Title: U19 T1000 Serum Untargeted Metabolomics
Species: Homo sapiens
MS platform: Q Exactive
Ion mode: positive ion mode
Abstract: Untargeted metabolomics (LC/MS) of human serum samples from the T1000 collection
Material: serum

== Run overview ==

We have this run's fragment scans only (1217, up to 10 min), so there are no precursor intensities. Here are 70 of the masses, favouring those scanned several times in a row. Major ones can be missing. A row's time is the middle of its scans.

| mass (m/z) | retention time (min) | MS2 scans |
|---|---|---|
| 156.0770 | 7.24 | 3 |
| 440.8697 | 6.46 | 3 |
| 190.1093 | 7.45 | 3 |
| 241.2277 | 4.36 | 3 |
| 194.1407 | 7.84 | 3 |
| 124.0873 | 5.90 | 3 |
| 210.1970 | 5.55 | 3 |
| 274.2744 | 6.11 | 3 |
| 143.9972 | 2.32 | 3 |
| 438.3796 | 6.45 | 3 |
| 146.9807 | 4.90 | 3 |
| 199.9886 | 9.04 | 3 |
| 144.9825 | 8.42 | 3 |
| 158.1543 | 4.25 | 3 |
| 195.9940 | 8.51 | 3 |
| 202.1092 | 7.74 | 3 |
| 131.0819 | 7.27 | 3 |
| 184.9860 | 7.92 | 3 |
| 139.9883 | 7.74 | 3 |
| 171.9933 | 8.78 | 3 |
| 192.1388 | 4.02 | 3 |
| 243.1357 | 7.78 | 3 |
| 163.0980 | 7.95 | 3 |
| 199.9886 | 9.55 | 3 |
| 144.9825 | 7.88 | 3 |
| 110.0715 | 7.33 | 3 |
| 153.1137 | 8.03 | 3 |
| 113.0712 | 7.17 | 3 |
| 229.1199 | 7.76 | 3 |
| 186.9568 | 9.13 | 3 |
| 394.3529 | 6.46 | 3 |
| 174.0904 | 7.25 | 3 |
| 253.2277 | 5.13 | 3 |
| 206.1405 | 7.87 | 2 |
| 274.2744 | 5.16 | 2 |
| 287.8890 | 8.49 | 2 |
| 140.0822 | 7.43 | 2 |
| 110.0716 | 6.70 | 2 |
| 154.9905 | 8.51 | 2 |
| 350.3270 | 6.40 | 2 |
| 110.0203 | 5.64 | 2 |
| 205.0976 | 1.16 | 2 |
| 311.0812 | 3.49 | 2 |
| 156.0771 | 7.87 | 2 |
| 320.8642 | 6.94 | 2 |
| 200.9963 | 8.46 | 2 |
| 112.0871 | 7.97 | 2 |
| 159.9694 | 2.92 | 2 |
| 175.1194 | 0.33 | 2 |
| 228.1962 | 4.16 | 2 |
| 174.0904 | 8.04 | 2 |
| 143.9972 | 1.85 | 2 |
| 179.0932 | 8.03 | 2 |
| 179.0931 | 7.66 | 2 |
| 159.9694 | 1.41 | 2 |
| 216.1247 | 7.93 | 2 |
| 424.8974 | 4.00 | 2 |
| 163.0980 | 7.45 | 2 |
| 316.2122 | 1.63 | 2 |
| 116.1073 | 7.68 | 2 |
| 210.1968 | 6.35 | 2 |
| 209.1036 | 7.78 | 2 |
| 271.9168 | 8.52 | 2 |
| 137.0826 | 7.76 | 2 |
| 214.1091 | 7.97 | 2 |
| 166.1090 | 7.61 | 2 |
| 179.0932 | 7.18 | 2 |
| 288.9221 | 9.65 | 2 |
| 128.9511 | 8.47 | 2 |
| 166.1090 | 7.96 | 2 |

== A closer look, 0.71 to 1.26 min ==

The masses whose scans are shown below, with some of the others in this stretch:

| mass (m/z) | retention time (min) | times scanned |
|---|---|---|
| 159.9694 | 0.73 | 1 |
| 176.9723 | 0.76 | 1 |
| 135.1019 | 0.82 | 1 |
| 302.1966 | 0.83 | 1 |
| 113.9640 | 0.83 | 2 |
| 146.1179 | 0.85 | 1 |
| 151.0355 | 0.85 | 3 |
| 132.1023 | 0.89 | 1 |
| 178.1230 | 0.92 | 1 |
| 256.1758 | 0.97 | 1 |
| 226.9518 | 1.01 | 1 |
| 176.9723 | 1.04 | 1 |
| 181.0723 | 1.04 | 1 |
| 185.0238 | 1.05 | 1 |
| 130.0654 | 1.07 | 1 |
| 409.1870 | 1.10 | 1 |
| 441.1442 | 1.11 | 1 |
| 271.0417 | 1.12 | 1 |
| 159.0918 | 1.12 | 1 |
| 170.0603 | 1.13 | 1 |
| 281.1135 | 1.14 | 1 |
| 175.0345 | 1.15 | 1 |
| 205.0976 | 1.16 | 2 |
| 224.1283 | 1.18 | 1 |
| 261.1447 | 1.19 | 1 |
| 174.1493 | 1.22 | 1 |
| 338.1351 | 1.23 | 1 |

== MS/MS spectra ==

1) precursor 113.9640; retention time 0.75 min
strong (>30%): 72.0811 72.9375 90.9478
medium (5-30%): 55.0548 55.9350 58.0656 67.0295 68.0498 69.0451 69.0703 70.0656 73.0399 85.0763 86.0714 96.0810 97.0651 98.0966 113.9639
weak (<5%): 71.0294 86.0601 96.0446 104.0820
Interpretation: Likely iron adduct ion: FeC2H4NO+. This scan alone may not settle the call.

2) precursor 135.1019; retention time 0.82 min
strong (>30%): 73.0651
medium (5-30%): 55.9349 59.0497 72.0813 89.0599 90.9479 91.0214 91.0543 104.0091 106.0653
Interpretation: [M+H]+ of C6H14O3, probably 2-(2-Ethoxyethoxy)ethanol, CCOCCOCCO. Likely class: Organooxygen compounds.
Chance of each structure for C6H14O3 [M+H]+:
- 2-(2-Ethoxyethoxy)ethanol, CCOCCOCCO (0.80)
- something else (0.20)
Peaks:
- 59.0497 C3H7O+ loss of C3H8O2
- 73.0651 C4H9O+ loss of C2H6O2
- 89.0599 C4H9O2+ loss of C2H6O

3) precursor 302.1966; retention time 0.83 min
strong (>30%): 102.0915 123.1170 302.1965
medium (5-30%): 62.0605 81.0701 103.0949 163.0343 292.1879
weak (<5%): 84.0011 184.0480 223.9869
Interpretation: [M+H]+ of C15H27NO5; best candidate, uncertain: CC1(C)CC(OC(=O)CCC(=O)O)CC(C)(C)N1CCO.
Chance of each structure for C15H27NO5 [M+H]+:
- CC1(C)CC(OC(=O)CCC(=O)O)CC(C)(C)N1CCO (0.64)
- CC1(C)CC(O)CC(C)(C)N1CCOC(=O)CCC(=O)O (0.05)
- CCON1C(C)(C)CC(OC(=O)CCC(=O)O)CC1(C)C (0.04)
- CC(O)N1C(C)(C)CC(OC(=O)CCC(=O)O)CC1(C)C (0.03)
- something else (0.24)
Peaks:
- 62.0605 C2H8NO+
- 81.0701 C6H9+
- 102.0915 C5H12NO+
- 123.1170 C9H15+
- 302.1965 C15H28NO5+ (precursor)

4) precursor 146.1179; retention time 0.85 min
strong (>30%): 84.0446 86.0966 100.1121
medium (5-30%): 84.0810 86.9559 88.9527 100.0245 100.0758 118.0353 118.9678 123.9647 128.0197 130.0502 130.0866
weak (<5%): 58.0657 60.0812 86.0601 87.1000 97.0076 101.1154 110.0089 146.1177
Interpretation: Ion formula C7H16NO2+; adduct and structure open. Likely class: Carboxylic acids and derivatives.
Peaks:
- 58.0657 C3H8N+ loss of C4H8O2
- 84.0446 C4H6NO+
- 84.0810 C5H10N+ loss of C2H6O2
- 86.0601 C4H8NO+ loss of C3H8O
- 86.0966 C5H12N+ loss of C2H4O2
- 100.0758 C5H10NO+ loss of C2H6O
- 100.1121 C6H14N+ loss of CH2O2
- 130.0866 C6H12NO2+ loss of CH4
- 146.1177 C7H16NO2+ (precursor)

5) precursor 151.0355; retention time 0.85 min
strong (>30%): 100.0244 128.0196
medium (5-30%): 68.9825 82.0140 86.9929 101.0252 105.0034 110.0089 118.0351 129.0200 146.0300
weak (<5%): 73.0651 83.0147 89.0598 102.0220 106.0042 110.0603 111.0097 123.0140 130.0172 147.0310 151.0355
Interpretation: Likely magnesium adduct ion: MgC5H7N2O2+.

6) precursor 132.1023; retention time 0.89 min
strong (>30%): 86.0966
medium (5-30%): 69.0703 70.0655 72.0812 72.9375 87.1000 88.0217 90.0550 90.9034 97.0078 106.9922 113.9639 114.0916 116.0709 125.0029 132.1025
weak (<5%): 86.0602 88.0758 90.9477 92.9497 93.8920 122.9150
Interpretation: Ion C6H14NO2+, likely [M+H]+ of C6H13NO2; structure open.
Chance of each structure for C6H13NO2 [M+H]+:
- Leucine, CC(C)CC(N)C(=O)O (0.28)
- Isoleucine, CCC(C)C(N)C(=O)O (0.12)
- Norleucine, CCCCC(N)C(=O)O (0.05)
- something else (0.55)
Peaks:
- 69.0703 C5H9+ loss of CH5NO2
- 70.0655 C4H8N+ loss of C2H6O2
- 72.0812 C4H10N+ loss of C2H4O2
- 86.0602 C4H8NO+ loss of C2H6O
- 86.0966 C5H12N+ loss of CH2O2
- 88.0758 C4H10NO+ loss of C2H4O
- 90.0550 C3H8NO2+ loss of C3H6
- 114.0916 C6H12NO+ loss of H2O
- 116.0709 C5H10NO2+ loss of CH4
- 132.1025 C6H14NO2+ (precursor)

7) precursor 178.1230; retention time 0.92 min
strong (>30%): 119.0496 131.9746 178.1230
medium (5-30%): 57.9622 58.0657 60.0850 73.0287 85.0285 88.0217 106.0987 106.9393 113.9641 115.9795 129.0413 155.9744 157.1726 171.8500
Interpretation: Ion C11H16NO+, likely [M+H]+ of C11H15NO; structure open.

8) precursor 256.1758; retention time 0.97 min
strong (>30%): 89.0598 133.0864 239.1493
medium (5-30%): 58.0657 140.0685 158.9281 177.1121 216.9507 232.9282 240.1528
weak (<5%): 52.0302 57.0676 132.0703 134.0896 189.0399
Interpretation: [M+NH4]+ of C10H22O6, probably pentaethylene glycol, OCCOCCOCCOCCOCCO. Likely class: Organooxygen compounds.
Chance of each structure for C10H22O6 [M+NH4]+:
- pentaethylene glycol, OCCOCCOCCOCCOCCO (0.88)
- something else (0.12)
Peaks:
- 89.0598 C4H9O2+
- 133.0864 C6H13O3+
- 177.1121 C8H17O4+
- 239.1493 C10H23O6+ loss of NH3

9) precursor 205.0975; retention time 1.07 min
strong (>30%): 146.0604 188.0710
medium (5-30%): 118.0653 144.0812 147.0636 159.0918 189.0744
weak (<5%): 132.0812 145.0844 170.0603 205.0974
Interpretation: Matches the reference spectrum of Tryptophan. Formula C11H12N2O2, ion [M+H]+, structure NC(Cc1c[nH]c2ccccc12)C(=O)O. Could also be O=C(O)CNCc1c[nH]c2ccccc12. Compound class: Organoheterocyclic compounds / Indoles and derivatives.
Peaks:
- 118.0653 C8H8N+ loss of C3H5NO2
- 132.0812 C9H10N+ loss of C2H3NO2
- 144.0812 C10H10N+ loss of CH3NO2
- 146.0604 C9H8NO+ loss of C2H5NO
- 159.0918 C10H11N2+ loss of CH2O2
- 170.0603 C11H8NO+ loss of H2O + NH3
- 188.0710 C11H10NO2+ loss of NH3
- 205.0974 C11H13N2O2+ (precursor)

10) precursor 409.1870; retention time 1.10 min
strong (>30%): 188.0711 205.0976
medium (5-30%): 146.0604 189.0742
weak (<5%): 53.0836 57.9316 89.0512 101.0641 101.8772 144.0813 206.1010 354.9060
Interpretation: Elutes with scan 9, and together they fit one molecule, C11H12N2O2, as [M+H]+ there and [2M+H]+ here. So this ion is probably C22H25N4O4+.
Peaks:
- 146.0604 C9H8NO+
- 188.0711 C11H10NO2+
- 205.0976 C11H13N2O2+

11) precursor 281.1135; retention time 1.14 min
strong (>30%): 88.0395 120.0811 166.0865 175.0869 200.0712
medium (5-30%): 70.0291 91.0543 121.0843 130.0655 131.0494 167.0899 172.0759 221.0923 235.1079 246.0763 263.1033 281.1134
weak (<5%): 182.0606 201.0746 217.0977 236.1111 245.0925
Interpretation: Asp-Phe, C13H16N2O5, [M+H]+, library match (level 2). SMILES c1cccc(CC(NC(=O)C(N)CC(=O)O)C(=O)O)c1.
Peaks:
- 70.0291 C3H4NO+
- 88.0395 C3H6NO2+
- 91.0543 C7H7+ benzyl/tropylium
- 120.0811 C8H10N+ phenylalanine immonium
- 130.0655 C9H8N+
- 131.0494 C9H7O+
- 166.0865 C9H12NO2+
- 172.0759 C11H10NO+
- 175.0869 C10H11N2O+
- 182.0606 C12H8NO+
- 200.0712 C12H10NO2+
- 217.0977 C12H13N2O2+ loss of CH2O2 + H2O
- 221.0923 C11H13N2O3+ loss of C2H4O2
- 235.1079 C12H15N2O3+ loss of CH2O2
- 245.0925 C13H13N2O3+ loss of 2 H2O
- 246.0763 C13H12NO4+ loss of H2O + NH3
- 263.1033 C13H15N2O4+ loss of H2O
- 281.1134 C13H17N2O5+ (precursor)

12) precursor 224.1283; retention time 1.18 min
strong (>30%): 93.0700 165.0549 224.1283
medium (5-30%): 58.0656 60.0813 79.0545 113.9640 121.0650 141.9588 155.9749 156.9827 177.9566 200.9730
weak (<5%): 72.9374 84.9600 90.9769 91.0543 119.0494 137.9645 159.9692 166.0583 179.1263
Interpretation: Ion formula C12H18NO3+; adduct and structure open.
Peaks:
- 58.0656 C3H8N+
- 60.0813 C3H10N+
- 79.0545 C6H7+
- 91.0543 C7H7+
- 93.0700 C7H9+
- 119.0494 C8H7O+
- 121.0650 C8H9O+
- 165.0549 C9H9O3+ loss of C3H9N
- 224.1283 C12H18NO3+ (precursor)

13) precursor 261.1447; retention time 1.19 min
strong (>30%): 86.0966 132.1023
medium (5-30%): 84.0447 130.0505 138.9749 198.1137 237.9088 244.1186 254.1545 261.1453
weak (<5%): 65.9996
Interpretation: [M+H]+, C11H20N2O5, CC(C)CC(N=C(O)CCC(N)C(=O)O)C(=O)O, gamma-Glutamylleucine [level 2] No standard was run, so an isomer is possible. Belongs to Carboxylic acids and derivatives.
Peaks:
- 84.0447 C4H6NO+
- 86.0966 C5H12N+
- 130.0505 C5H8NO3+
- 132.1023 C6H14NO2+
- 198.1137 C10H16NO3+ loss of CH5NO2
- 244.1186 C11H18NO5+ loss of NH3
- 261.1453 C11H21N2O5+ (precursor)

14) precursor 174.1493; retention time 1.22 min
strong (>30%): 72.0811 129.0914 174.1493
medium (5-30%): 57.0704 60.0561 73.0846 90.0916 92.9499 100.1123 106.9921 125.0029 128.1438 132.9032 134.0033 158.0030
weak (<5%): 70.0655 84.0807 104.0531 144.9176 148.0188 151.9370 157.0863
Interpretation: Ion C9H20NO2+, likely [M+H]+ of C9H19NO2; structure open.
Chance of each structure for C9H19NO2 [M+H]+:
- 2-(dimethylamino)ethyl 3-methylbutanoate, CC(C)CC(=O)OCCN(C)C (0.09)
- 2-(dimethylamino)ethyl 2-methylbutanoate, CCC(C)C(=O)OCCN(C)C (0.05)
- 2-(ethylamino)ethyl 3-methylbutanoate, CCNCCOC(=O)CC(C)C (0.04)
- 1-(dimethylamino)ethyl pentanoate, CCCCC(=O)OC(C)N(C)C (0.04)
- something else (0.78)
Peaks:
- 57.0704 C4H9+
- 70.0655 C4H8N+
- 72.0811 C4H10N+
- 84.0807 C5H10N+ loss of C4H10O2
- 90.0916 C4H12NO+ loss of C5H8O
- 100.1123 C6H14N+ loss of C3H6O2
- 128.1438 C8H18N+ loss of CH2O2
- 129.0914 C7H13O2+ loss of C2H7N
- 174.1493 C9H20NO2+ (precursor)

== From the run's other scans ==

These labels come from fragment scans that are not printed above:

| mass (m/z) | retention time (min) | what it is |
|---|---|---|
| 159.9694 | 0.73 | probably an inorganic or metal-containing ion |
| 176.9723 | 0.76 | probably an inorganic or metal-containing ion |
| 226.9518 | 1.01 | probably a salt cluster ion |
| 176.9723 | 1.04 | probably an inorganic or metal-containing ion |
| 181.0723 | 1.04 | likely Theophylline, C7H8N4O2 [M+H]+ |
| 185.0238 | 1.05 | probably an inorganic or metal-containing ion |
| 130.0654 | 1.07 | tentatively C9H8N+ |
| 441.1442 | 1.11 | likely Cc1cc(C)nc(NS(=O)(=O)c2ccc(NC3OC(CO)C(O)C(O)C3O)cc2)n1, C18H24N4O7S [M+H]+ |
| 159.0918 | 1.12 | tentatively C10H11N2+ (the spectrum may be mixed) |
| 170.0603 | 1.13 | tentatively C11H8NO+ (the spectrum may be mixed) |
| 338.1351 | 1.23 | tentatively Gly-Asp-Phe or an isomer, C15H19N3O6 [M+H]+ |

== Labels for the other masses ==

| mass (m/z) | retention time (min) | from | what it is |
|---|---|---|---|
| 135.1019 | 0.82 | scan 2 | likely 2-(2-Ethoxyethoxy)ethanol, C6H14O3 [M+H]+, usually a lab contaminant |
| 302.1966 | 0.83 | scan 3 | tentatively CC1(C)CC(OC(=O)CCC(=O)O)CC(C)(C)N1CCO, C15H27NO5 [M+H]+, usually a lab contaminant |
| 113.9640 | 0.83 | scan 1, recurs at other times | probably an iron adduct ion (perhaps background, or a peak's tail) |
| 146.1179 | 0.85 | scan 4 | C7H16NO2+ |
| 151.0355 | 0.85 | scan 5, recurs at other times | probably a magnesium adduct ion (perhaps background, or a peak's tail) |
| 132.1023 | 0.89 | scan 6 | probably C6H13NO2 [M+H]+ |
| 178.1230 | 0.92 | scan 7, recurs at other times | probably C11H15NO [M+H]+ (perhaps background, or a peak's tail) |
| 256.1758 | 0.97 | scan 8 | likely pentaethylene glycol, C10H22O6 [M+NH4]+, usually a lab contaminant |
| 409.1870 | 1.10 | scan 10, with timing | probably [2M+H]+ of the molecule that gives 205.0976 (putatively Tryptophan or an isomer) |
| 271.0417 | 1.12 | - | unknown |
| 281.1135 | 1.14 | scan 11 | putatively Asp-Phe, C13H16N2O5 [M+H]+ |
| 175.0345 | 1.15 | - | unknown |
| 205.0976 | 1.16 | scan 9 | putatively Tryptophan or an isomer, C11H12N2O2 [M+H]+ |
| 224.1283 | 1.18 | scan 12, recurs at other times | C12H18NO3+ (perhaps background, or a peak's tail) |
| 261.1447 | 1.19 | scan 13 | putatively gamma-Glutamylleucine or an isomer, C11H20N2O5 [M+H]+ |
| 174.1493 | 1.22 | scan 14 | probably C9H19NO2 [M+H]+ |

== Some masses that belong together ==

- At 1.16 min, 2 masses probably come from one molecule, putatively Tryptophan or an isomer (C11H12N2O2): 205.0976 [M+H]+ and 409.1870 [2M+H]+.